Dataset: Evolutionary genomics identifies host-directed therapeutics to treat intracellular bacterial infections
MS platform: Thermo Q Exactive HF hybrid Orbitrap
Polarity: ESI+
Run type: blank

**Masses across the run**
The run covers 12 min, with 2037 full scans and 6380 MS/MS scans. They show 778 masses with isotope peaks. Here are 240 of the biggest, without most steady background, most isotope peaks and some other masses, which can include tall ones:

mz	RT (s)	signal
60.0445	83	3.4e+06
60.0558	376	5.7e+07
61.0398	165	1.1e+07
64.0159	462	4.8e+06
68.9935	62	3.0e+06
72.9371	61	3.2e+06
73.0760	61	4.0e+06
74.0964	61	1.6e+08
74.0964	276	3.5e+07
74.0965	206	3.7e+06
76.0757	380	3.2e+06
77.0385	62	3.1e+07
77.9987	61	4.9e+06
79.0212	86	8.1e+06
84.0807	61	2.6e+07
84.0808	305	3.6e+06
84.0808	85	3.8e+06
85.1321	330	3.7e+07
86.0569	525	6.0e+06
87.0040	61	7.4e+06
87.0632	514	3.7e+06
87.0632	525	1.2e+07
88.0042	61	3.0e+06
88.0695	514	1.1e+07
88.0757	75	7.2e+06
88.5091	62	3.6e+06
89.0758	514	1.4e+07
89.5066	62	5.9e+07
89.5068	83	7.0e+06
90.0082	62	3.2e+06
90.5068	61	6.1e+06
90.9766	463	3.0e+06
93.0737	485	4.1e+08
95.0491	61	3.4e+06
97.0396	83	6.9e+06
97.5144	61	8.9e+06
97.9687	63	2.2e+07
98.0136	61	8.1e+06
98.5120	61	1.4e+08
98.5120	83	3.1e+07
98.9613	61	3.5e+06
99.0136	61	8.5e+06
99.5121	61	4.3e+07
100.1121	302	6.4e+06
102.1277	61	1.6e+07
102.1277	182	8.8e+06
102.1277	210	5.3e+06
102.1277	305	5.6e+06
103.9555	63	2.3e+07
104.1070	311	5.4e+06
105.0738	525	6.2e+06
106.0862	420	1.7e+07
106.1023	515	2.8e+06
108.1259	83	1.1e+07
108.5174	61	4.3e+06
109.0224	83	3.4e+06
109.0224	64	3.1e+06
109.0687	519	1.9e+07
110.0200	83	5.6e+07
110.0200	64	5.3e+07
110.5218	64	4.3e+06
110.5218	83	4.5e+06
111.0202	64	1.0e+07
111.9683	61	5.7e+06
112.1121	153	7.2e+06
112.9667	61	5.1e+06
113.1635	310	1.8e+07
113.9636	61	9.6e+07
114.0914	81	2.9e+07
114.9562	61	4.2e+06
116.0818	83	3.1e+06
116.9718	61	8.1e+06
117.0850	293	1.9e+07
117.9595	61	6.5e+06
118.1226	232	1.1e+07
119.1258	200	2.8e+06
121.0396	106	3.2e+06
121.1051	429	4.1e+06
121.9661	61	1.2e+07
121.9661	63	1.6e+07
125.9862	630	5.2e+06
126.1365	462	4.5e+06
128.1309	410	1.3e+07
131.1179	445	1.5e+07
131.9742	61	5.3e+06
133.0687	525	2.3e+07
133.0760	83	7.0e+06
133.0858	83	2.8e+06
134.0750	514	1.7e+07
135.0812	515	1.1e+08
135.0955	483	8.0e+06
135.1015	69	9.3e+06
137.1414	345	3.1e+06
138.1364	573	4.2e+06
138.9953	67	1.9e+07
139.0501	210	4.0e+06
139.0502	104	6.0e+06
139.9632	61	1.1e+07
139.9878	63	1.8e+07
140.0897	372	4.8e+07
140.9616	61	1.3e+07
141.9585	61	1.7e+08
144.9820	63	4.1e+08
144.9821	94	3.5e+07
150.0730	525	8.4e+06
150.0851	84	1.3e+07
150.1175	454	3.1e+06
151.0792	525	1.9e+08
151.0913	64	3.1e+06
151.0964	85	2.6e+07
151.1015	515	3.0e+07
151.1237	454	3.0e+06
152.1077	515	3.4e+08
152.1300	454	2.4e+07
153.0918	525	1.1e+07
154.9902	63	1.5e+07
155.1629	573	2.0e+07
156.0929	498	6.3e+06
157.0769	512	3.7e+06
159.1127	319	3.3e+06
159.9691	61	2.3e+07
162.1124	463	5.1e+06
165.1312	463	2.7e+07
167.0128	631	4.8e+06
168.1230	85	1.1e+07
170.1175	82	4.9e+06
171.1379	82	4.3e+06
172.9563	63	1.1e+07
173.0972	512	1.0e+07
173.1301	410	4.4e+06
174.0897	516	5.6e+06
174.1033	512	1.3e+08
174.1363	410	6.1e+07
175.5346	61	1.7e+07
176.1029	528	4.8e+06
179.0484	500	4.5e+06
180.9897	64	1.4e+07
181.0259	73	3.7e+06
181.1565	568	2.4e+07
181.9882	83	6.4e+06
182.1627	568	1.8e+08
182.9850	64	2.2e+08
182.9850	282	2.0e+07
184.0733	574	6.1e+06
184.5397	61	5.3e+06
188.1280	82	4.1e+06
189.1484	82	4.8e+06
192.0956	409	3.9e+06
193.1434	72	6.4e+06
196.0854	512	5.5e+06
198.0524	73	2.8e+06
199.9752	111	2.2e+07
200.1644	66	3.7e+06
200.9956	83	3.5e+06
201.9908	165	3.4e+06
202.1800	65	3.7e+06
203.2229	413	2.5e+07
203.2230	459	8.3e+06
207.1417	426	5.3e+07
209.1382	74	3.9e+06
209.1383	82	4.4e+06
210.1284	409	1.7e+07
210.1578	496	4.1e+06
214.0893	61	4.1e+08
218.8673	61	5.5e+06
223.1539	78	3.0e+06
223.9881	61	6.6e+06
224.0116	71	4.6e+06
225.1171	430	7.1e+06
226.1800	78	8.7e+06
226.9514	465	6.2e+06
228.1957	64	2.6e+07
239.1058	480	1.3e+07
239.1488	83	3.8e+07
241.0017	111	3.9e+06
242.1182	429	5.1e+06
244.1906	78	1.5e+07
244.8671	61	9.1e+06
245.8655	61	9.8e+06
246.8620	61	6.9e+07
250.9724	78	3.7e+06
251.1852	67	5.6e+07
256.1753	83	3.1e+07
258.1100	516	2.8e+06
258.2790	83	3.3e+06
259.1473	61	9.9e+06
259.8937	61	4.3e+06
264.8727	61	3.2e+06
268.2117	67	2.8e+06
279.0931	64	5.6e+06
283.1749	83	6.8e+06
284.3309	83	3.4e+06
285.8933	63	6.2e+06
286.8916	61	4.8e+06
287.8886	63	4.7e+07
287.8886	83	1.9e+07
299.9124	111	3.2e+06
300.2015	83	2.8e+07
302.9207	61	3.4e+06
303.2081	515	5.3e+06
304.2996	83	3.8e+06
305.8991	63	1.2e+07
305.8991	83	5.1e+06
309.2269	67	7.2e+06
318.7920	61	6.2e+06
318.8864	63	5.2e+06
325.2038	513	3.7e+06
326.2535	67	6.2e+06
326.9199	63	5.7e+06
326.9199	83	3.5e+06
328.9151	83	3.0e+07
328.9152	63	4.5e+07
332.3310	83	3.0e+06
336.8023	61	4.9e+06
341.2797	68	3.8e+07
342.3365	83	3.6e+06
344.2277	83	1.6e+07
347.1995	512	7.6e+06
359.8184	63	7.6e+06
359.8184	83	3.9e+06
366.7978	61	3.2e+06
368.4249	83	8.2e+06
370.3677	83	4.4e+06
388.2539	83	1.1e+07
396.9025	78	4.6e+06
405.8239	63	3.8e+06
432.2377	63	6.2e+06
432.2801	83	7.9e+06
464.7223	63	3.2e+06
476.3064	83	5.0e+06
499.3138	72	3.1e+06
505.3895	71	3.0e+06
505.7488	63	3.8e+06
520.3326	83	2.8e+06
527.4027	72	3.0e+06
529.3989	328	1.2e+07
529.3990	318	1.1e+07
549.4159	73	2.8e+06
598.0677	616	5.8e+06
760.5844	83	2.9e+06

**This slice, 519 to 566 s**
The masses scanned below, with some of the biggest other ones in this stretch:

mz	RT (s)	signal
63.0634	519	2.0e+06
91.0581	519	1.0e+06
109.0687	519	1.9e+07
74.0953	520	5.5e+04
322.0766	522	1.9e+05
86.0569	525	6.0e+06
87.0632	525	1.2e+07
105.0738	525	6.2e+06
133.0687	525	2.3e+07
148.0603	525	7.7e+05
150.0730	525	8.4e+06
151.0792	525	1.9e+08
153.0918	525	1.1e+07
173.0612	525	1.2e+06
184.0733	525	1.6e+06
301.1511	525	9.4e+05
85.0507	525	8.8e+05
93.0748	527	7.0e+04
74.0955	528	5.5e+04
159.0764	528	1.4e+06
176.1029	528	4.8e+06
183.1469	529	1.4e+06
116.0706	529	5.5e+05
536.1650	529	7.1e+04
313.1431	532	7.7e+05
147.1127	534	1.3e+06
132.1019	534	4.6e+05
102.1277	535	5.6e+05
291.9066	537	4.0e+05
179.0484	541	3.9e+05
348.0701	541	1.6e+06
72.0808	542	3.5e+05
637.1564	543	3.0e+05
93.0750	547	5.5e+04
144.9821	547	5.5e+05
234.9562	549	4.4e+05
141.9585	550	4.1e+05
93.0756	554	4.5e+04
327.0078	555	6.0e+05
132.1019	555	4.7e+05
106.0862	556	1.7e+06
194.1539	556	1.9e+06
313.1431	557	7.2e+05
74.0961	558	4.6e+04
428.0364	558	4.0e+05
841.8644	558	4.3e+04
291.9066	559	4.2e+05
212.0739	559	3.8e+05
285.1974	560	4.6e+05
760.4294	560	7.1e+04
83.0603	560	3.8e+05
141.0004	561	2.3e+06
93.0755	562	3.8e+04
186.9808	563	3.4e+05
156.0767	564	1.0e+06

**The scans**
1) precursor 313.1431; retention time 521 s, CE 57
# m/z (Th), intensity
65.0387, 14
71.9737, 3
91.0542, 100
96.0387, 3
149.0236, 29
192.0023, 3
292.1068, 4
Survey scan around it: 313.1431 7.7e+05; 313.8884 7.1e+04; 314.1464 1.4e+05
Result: [M+H]+ of C19H20O4; probably Benzyl butyl phthalate, CCCCOC(=O)c1ccccc1C(=O)OCc1ccccc1 or a near isomer. (p = 0.84). Class: Benzene and substituted derivatives.
Peak formulas, by exact mass: 65.0387 = C5H5+; 91.0542 = C7H7+; 149.0236 = C8H5O3+

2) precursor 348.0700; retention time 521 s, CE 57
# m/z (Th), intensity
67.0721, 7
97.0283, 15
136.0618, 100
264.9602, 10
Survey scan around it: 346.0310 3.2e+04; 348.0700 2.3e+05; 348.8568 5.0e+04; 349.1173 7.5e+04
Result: Tentatively adenosine 5'-monophosphate, Nc1ncnc2c1ncn2C1OC(COP(=O)(O)O)C(O)C1O or a related isomer (C10H14N5O7P, [M+H]+). (p = 0.52).
Peak formulas, by exact mass: 97.0283 = C5H5O2+; 136.0618 = C5H6N5+
Candidates for C10H14N5O7P [M+H]+, with the chance of each: adenosine 5'-monophosphate, Nc1ncnc2c1ncn2C1OC(COP(=O)(O)O)C(O)C1O: 0.48; 2'-Adenylic acid, Nc1ncnc2c1ncn2C1OC(CO)C(O)C1OP(=O)(O)O: 0.12; 3'-AMP, Nc1ncnc2c1ncn2C1OC(CO)C(OP(=O)(O)O)C1O: 0.07; N=c1ncn(C2OC(COP(=O)(O)O)C(O)C2O)c2nc[nH]c12: 0.05; other: 0.28

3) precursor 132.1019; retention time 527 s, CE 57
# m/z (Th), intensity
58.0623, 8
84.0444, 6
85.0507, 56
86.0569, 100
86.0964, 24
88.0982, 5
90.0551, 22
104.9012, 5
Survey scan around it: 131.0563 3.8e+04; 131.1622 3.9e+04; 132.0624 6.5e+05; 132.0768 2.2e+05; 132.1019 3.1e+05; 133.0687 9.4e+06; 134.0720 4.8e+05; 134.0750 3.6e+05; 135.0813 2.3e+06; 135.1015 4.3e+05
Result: C6H14NO2+; most likely C6H13NO2 as [M+H]+. No structure assigned. The spectrum may be mixed.

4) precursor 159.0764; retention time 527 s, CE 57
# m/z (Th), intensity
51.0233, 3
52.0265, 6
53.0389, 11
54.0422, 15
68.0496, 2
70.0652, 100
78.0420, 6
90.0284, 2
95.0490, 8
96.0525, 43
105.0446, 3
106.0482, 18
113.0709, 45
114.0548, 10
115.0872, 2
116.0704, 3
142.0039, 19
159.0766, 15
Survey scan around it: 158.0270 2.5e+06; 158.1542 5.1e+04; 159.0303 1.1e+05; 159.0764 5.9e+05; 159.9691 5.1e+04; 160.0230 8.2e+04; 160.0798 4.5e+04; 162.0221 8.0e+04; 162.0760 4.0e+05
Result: C6H11N2O3+; most likely C6H10N2O3 as [M+H]+. No structure assigned. (p = 0.88). Class: Carboxylic acids and derivatives.
Peak formulas, by exact mass: 53.0389 = C4H5+; 70.0652 = C4H8N+; 113.0709 = C5H9N2O+; 114.0548 = C5H8NO2+; 159.0766 = C6H11N2O3+ precursor
Candidates for C6H10N2O3 [M+H]+, with the chance of each: NC(CCCN=C=O)C(=O)O (in silico): 0.09; 2-oxo-1,3-diazepane-4-carboxylic acid, O=C1NCCCC(C(=O)O)N1: 0.07; other: 0.84

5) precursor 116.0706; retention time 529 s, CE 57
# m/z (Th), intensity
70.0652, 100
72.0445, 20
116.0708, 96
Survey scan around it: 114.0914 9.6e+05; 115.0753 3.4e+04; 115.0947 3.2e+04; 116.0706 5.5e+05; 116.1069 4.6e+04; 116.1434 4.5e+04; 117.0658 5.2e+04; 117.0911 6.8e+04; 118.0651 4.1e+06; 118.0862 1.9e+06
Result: C5H10NO2+; most likely C5H9NO2 as [M+H]+. No structure assigned. (p = 0.72). Class: Carboxylic acids and derivatives. This scan alone may not settle the call.
Peak formulas, by exact mass: 70.0652 = C4H8N+; 72.0445 = C3H6NO+; 116.0708 = C5H10NO2+ precursor
Candidates for C5H9NO2 [M+H]+, with the chance of each: Proline, O=C(O)C1CCCN1: 0.29; 2-amino-3-methylbut-3-enoic acid, C=C(C)C(N)C(=O)O: 0.03; other: 0.68

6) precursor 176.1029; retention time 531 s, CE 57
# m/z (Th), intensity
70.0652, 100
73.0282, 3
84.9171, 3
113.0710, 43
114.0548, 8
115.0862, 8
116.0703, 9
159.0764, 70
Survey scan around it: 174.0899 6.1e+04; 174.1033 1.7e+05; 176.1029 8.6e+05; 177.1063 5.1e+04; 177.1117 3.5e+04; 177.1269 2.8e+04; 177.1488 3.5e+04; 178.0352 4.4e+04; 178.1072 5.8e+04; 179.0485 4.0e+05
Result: Citrulline, C6H13N3O3, [M+H]+, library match (level 2). SMILES NC(=O)NCCCC(N)C(=O)O. Class: Organic acids and derivatives / Carboxylic acids and derivatives.
Peak formulas, by exact mass: 70.0652 = C4H8N+; 113.0710 = C5H9N2O+; 114.0548 = C5H8NO2+; 115.0862 = C5H11N2O+; 116.0703 = C5H10NO2+ (*CCCC(N)C(=O)O); 159.0764 = C6H11N2O3+

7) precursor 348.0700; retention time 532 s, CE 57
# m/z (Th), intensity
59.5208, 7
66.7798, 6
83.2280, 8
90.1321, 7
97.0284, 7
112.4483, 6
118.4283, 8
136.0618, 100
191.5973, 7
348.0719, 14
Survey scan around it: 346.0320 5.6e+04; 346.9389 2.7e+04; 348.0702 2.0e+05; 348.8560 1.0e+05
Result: Likely adenosine 5'-monophosphate, Nc1ncnc2c1ncn2C1OC(COP(=O)(O)O)C(O)C1O (C10H14N5O7P, [M+H]+). (p = 0.72). Class: Purine nucleotides. This scan alone may not settle the call.
Peak formulas, by exact mass: 97.0284 = C5H5O2+; 136.0618 = C5H6N5+ protonated adenine; 348.0719 = C10H15N5O7P+ precursor
Candidates for C10H14N5O7P [M+H]+, with the chance of each: adenosine 5'-monophosphate, Nc1ncnc2c1ncn2C1OC(COP(=O)(O)O)C(O)C1O: 0.72; 2'-Adenylic acid, Nc1ncnc2c1ncn2C1OC(CO)C(O)C1OP(=O)(O)O: 0.03; 3'-AMP, Nc1ncnc2c1ncn2C1OC(CO)C(OP(=O)(O)O)C1O: 0.03; other: 0.22

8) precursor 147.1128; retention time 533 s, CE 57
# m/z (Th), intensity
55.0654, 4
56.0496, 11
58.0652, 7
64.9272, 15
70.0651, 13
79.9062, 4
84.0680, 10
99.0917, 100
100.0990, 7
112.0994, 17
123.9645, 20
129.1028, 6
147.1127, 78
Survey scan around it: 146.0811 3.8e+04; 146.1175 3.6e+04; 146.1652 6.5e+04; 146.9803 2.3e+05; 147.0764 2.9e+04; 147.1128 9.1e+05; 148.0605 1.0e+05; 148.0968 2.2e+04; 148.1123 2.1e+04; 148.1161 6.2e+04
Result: The ion is C6H15N2O2+. (p = 1.00).
Peak formulas, by exact mass: 56.0496 = C3H6N+; 58.0652 = C3H8N+; 70.0651 = C4H8N+; 99.0917 = C5H11N2+; 129.1028 = C6H13N2O+; 147.1127 = C6H15N2O2+ precursor

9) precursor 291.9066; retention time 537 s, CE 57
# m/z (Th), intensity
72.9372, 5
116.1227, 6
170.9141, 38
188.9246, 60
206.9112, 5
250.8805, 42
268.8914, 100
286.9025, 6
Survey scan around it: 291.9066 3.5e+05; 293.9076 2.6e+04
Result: Likely inorganic or metal-containing ion. (p = 0.80)

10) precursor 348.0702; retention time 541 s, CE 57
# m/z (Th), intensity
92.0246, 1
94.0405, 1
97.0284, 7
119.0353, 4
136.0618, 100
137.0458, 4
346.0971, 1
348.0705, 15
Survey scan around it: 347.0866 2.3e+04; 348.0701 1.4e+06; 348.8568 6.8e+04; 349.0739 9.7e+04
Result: Likely adenosine 5'-monophosphate, Nc1ncnc2c1ncn2C1OC(COP(=O)(O)O)C(O)C1O (C10H14N5O7P, [M+H]+). (p = 0.77). Class: Purine nucleotides.
Peak formulas, by exact mass: 97.0284 = C5H5O2+; 119.0353 = C5H3N4+; 136.0618 = C5H6N5+ protonated adenine; 137.0458 = C5H5N4O+; 348.0705 = C10H15N5O7P+ precursor
Candidates for C10H14N5O7P [M+H]+, with the chance of each: adenosine 5'-monophosphate, Nc1ncnc2c1ncn2C1OC(COP(=O)(O)O)C(O)C1O: 0.77; 2'-Adenylic acid, Nc1ncnc2c1ncn2C1OC(CO)C(O)C1OP(=O)(O)O: 0.04; 3'-AMP, Nc1ncnc2c1ncn2C1OC(CO)C(OP(=O)(O)O)C1O: 0.03; other: 0.16

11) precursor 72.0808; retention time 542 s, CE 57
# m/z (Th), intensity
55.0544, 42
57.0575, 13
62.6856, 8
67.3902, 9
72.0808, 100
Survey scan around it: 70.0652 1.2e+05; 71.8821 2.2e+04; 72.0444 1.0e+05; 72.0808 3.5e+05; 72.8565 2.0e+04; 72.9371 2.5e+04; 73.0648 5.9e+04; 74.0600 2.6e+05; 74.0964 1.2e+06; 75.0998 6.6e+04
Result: The ion is C4H10N+. (p = 1.00).
Peak formulas, by exact mass: 55.0544 = C4H7+; 72.0808 = C4H10N+ precursor

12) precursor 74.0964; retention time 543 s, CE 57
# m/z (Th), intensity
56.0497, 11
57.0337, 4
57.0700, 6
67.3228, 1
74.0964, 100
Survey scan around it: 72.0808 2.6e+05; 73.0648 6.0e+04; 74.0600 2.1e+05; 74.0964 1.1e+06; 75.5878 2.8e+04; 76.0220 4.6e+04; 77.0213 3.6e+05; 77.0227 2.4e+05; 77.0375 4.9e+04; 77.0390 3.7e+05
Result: Best ion formula, uncertain: C4H12N+.

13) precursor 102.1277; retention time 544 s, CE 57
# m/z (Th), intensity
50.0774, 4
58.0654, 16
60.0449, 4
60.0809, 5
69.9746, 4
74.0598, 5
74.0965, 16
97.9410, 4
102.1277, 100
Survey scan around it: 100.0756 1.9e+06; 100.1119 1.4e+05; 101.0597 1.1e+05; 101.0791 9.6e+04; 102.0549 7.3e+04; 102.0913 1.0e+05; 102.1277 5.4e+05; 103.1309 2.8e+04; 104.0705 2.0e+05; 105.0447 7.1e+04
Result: C6H16N+; most likely C6H15N as [M+H]+. No structure assigned. (p = 0.82). Class: Organonitrogen compounds. This scan alone may not settle the call.
Peak formulas, by exact mass: 58.0654 = C3H8N+; 60.0809 = C3H10N+; 74.0965 = C4H12N+; 102.1277 = C6H16N+ precursor
Candidates for C6H15N [M+H]+, with the chance of each: Triethylamine, CCN(CC)CC: 0.29; hexylamine, CCCCCCN: 0.16; other: 0.55

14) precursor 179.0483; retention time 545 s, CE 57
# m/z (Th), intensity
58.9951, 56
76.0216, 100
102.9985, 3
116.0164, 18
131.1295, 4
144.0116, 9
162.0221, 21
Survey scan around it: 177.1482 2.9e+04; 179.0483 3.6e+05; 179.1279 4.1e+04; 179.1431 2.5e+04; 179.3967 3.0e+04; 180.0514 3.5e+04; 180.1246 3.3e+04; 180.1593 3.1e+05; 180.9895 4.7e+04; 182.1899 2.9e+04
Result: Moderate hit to Cys-gly, N(CC(=O)O)=C(O)C(N)CS; C5H10N2O3S as [M+H]+. The formula is firmer than the structure. (Organic acids and derivatives > Carboxylic acids and derivatives).
Peak formulas, by exact mass: 58.9951 = C2H3S+; 76.0216 = C2H6NS+; 116.0164 = C4H6NOS+; 144.0116 = C5H6NO2S+; 162.0221 = C5H8NO3S+

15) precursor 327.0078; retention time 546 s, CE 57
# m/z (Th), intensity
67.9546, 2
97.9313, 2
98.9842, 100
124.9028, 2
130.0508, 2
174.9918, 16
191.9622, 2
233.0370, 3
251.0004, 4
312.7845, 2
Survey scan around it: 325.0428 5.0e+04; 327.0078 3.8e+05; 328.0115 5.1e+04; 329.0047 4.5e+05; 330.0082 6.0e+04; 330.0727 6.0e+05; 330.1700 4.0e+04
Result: Best ion formula, uncertain: C9H19Cl3O4P+. (p = 0.88) Class: Organic phosphoric acids and derivatives.

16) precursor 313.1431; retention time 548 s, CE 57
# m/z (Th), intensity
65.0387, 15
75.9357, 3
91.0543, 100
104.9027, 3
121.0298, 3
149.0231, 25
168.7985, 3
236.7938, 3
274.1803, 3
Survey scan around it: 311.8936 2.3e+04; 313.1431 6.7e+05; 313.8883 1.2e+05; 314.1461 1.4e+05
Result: [M+H]+ of C19H20O4; probably Benzyl butyl phthalate, CCCCOC(=O)c1ccccc1C(=O)OCc1ccccc1 or a near isomer. (p = 0.84). Class: Benzene and substituted derivatives.
Peak formulas, by exact mass: 65.0387 = C5H5+; 91.0543 = C7H7+; 149.0231 = C8H5O3+

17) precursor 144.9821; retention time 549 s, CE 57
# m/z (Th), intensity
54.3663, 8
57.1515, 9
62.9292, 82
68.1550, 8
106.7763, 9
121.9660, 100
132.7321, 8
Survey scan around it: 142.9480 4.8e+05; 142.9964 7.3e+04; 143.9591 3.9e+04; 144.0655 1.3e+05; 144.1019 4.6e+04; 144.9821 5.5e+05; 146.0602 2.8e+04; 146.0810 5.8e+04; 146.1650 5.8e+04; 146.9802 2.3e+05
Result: Likely inorganic or metal-containing ion. (p = 0.80)

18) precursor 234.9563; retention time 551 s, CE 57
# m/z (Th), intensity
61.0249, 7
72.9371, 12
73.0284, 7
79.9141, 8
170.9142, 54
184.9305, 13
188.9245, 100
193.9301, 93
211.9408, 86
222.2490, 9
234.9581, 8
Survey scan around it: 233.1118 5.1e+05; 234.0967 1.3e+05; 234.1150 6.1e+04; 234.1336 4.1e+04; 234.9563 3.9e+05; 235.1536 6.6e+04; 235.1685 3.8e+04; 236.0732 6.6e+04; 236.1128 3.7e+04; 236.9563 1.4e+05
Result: Likely inorganic or metal-containing ion. (p = 0.80)

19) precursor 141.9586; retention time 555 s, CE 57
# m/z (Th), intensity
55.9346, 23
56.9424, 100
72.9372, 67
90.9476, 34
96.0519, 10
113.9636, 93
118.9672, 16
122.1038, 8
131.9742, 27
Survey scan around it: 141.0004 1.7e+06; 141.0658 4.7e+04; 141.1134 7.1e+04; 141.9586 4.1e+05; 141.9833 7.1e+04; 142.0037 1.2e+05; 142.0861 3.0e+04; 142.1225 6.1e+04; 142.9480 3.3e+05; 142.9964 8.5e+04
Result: Likely inorganic or metal-containing ion. (p = 0.80)

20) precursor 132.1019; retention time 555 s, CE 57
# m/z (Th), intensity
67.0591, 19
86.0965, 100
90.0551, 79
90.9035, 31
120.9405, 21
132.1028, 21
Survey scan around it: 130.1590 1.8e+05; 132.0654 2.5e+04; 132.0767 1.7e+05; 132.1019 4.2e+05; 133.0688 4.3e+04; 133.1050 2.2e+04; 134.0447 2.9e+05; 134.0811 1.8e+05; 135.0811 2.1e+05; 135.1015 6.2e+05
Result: C6H14NO2+; most likely C6H13NO2 as [M+H]+. No structure assigned. (p = 0.78). Class: Carboxylic acids and derivatives.
Peak formulas, by exact mass: 86.0965 = C5H12N+; 90.0551 = C3H8NO2+; 132.1028 = C6H14NO2+ precursor
Candidates for C6H13NO2 [M+H]+, with the chance of each: 2-[methyl(propan-2-yl)amino]acetic acid, CC(C)N(C)CC(=O)O: 0.12; 2-(propan-2-ylamino)propanoic acid, CC(C)NC(C)C(=O)O: 0.03; other: 0.85

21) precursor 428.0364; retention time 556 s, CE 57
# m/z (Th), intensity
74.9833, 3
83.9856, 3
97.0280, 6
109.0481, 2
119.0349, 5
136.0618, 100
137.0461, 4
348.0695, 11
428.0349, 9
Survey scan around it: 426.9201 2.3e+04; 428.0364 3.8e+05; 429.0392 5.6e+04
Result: [M+H]+ of C10H15N5O10P2; best candidate, uncertain: Adenosine 5'-diphosphate, Nc1ncnc2c1ncn2C1OC(COP(=O)(O)OP(=O)(O)O)C(O)C1O. (p = 0.69). Class: Purine nucleotides.
Peak formulas, by exact mass: 97.0280 = C5H5O2+; 119.0349 = C5H3N4+; 136.0618 = C5H6N5+; 348.0695 = C10H15N5O7P+; 428.0349 = C10H16N5O10P2+ precursor
Candidates for C10H15N5O10P2 [M+H]+, with the chance of each: Adenosine 5'-diphosphate, Nc1ncnc2c1ncn2C1OC(COP(=O)(O)OP(=O)(O)O)C(O)C1O: 0.69; Adenosine 3',5'-diphosphate, Nc1ncnc2c1ncn2C1OC(COP(=O)(O)O)C(OP(=O)(O)O)C1O: 0.05; other: 0.26

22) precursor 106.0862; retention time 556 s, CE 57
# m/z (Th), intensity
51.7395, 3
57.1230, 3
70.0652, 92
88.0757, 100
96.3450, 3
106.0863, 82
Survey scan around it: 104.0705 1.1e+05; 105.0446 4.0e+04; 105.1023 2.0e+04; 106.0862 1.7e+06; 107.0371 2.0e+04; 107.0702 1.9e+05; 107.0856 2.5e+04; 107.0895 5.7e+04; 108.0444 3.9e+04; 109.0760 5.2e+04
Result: Likely Diethanolamine, OCCNCCO (C4H11NO2, [M+H]+). (p = 0.87). Class: Organonitrogen compounds.
Peak formulas, by exact mass: 70.0652 = C4H8N+; 88.0757 = C4H10NO+; 106.0863 = C4H12NO2+ precursor
Candidates for C4H11NO2 [M+H]+, with the chance of each: Diethanolamine, OCCNCCO: 0.87; other: 0.13

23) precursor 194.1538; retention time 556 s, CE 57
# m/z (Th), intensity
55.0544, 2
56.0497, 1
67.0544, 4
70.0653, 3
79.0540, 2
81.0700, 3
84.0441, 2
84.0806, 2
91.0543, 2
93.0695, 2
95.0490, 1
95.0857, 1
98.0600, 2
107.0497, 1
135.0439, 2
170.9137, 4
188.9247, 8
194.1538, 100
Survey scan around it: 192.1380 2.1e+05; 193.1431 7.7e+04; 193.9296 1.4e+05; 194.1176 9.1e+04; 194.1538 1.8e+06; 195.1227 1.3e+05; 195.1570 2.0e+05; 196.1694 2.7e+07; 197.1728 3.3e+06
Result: The ion is C12H20NO+. (p = 0.99).
Peak formulas, by exact mass: 55.0544 = C4H7+; 56.0497 = C3H6N+; 67.0544 = C5H7+; 70.0653 = C4H8N+; 79.0540 = C6H7+; 81.0700 = C6H9+; 84.0441 = C4H6NO+; 84.0806 = C5H10N+; 91.0543 = C7H7+; 93.0695 = C7H9+; 95.0490 = C6H7O+; 95.0857 = C7H11+; 98.0600 = C5H8NO+; 107.0497 = C7H7O+; 194.1538 = C12H20NO+ precursor

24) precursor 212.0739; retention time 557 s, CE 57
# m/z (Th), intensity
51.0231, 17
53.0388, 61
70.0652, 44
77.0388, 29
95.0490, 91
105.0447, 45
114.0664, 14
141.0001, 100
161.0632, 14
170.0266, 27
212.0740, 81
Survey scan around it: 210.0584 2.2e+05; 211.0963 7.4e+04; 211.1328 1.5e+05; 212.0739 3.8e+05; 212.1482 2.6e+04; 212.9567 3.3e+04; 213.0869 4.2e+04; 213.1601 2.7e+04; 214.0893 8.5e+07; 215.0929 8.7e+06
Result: Likely 1-(benzenesulfonyl)pyrrolidine, O=S(=O)(c1ccccc1)N1CCCC1 (C10H13NO2S, [M+H]+). (p = 0.77). Class: Benzene and substituted derivatives.
Peak formulas, by exact mass: 51.0231 = C4H3+; 53.0388 = C4H5+; 70.0652 = C4H8N+ pyrrolinium (proline/pyrrolidine immonium); 77.0388 = C6H5+ phenyl; 95.0490 = C6H7O+; 141.0001 = C6H5O2S+ (*S(=O)(=O)c1ccccc1); 170.0266 = C7H8NO2S+; 212.0740 = C10H14NO2S+ precursor
Candidates for C10H13NO2S [M+H]+, with the chance of each: 1-(benzenesulfonyl)pyrrolidine, O=S(=O)(c1ccccc1)N1CCCC1: 0.77; other: 0.23

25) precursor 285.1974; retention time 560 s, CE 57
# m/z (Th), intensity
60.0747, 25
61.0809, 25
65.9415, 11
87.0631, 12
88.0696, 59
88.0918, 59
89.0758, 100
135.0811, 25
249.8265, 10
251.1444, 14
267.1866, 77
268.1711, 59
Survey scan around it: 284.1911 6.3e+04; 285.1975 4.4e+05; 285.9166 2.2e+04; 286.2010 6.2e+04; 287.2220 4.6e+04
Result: Losses from the precursor: NH3 to 268.1711, H2O to 267.1866. Formula: undetermined. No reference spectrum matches.

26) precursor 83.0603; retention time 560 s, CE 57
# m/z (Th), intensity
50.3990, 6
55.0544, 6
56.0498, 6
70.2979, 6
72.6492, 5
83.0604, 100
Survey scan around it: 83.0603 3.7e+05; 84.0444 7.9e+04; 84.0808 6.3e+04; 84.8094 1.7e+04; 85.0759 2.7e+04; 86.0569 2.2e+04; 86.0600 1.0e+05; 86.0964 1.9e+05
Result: The ion is C4H7N2+. Possibly formed in the source.

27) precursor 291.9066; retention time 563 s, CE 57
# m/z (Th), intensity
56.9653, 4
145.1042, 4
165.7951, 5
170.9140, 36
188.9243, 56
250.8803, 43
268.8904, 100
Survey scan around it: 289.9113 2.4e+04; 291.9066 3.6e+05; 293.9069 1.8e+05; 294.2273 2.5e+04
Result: Likely inorganic or metal-containing ion. (p = 0.80)

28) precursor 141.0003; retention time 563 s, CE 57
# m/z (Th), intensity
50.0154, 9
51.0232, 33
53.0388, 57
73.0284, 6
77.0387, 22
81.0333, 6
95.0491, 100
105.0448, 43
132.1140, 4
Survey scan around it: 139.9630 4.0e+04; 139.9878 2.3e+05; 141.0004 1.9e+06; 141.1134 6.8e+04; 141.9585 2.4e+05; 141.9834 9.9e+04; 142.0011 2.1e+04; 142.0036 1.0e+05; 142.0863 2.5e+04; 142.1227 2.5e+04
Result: The ion is C6H5O2S+. Possibly formed in the source. Much of the strong signal is not assigned to this ion.

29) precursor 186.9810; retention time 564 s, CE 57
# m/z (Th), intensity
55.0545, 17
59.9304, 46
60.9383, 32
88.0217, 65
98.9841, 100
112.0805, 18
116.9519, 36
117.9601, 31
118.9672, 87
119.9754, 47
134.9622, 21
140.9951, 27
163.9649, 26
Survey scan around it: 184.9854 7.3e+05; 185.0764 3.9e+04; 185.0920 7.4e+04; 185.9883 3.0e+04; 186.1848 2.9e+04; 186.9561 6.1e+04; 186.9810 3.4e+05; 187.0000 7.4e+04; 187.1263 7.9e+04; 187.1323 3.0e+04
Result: Likely inorganic or metal-containing ion. (p = 0.80)

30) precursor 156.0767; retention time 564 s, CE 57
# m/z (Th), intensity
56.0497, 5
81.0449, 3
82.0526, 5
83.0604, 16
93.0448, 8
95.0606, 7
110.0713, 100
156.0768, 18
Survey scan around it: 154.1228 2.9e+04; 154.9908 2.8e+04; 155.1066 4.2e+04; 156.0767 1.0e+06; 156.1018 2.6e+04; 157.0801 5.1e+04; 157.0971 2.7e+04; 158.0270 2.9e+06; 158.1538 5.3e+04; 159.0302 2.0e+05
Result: histidine, C6H9N3O2, [M+H]+, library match (level 2). SMILES C(c1c[nH]cn1)C(N)C(=O)O. (Organic acids and derivatives / Carboxylic acids and derivatives).
Peak formulas, by exact mass: 56.0497 = C3H6N+; 81.0449 = C4H5N2+ (*Cc1c[nH]cn1); 83.0604 = C4H7N2+ (*Cc1c[nH]cn1); 93.0448 = C5H5N2+; 95.0606 = C5H7N2+; 110.0713 = C5H8N3+ histidine immonium; 156.0768 = C6H10N3O2+ precursor

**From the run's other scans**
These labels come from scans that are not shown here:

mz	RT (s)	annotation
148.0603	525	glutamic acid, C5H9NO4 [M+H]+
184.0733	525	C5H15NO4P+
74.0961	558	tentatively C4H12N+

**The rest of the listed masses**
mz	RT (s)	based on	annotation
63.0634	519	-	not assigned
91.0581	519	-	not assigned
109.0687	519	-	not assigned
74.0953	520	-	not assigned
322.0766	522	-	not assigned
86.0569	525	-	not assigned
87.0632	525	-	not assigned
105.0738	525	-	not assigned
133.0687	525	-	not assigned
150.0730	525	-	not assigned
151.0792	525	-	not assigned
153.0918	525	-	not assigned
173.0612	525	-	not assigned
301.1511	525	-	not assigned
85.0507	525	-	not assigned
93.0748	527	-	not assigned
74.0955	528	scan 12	tentatively C4H12N+
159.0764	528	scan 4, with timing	probably [M+H-NH3]+ of the molecule that gives 176.1029 (putatively Citrulline)
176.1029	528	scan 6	putatively Citrulline, C6H13N3O3 [M+H]+
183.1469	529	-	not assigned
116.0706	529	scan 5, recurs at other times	probably C5H9NO2 [M+H]+ (perhaps background, or a peak's tail)
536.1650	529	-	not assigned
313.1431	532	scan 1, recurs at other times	likely Benzyl butyl phthalate or an isomer, C19H20O4 [M+H]+, usually a lab contaminant (perhaps background, or a peak's tail)
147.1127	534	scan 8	C6H15N2O2+
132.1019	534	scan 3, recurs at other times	probably C6H13NO2 [M+H]+ (the spectrum may be mixed) (perhaps background, or a peak's tail)
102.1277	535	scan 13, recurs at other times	probably C6H15N [M+H]+ (perhaps background, or a peak's tail)
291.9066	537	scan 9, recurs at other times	probably an inorganic or metal-containing ion (perhaps background, or a peak's tail)
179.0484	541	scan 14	tentatively Cys-gly or an isomer, C5H10N2O3S [M+H]+
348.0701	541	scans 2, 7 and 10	likely adenosine 5'-monophosphate, C10H14N5O7P [M+H]+
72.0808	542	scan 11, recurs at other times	C4H10N+ (perhaps background, or a peak's tail)
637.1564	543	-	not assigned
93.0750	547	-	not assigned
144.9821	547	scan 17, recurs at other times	probably an inorganic or metal-containing ion (perhaps background, or a peak's tail)
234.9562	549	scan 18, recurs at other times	probably an inorganic or metal-containing ion (perhaps background, or a peak's tail)
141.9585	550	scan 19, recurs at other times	probably an inorganic or metal-containing ion (perhaps background, or a peak's tail)
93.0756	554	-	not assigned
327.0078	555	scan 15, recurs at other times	tentatively C9H19Cl3O4P+ (perhaps background, or a peak's tail)
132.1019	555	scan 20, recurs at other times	probably C6H13NO2 [M+H]+ (perhaps background, or a peak's tail)
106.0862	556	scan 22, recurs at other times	likely Diethanolamine, C4H11NO2 [M+H]+, usually a lab contaminant (perhaps background, or a peak's tail)
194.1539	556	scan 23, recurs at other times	C12H20NO+ (perhaps background, or a peak's tail)
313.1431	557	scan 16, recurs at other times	likely Benzyl butyl phthalate or an isomer, C19H20O4 [M+H]+, usually a lab contaminant (perhaps background, or a peak's tail)
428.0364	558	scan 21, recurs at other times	tentatively Adenosine 5'-diphosphate, C10H15N5O10P2 [M+H]+ (perhaps background, or a peak's tail)
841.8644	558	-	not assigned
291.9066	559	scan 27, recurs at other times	probably an inorganic or metal-containing ion (perhaps background, or a peak's tail)
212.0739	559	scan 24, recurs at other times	likely 1-(benzenesulfonyl)pyrrolidine, C10H13NO2S [M+H]+ (perhaps background, or a peak's tail)
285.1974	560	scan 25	not assigned
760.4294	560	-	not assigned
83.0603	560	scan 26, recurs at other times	probably C4H7N2+ (perhaps background, or a peak's tail)
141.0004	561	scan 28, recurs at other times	probably C6H5O2S+ (the spectrum may be mixed) (perhaps background, or a peak's tail)
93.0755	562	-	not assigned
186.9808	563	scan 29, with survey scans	probably an isotope peak of 184.9854
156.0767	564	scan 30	putatively histidine, C6H9N3O2 [M+H]+

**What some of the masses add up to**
- At 528 s, 2 masses probably come from one molecule, putatively Citrulline (C6H13N3O3): 176.1029 [M+H]+ and 159.0764 [M+H-NH3]+.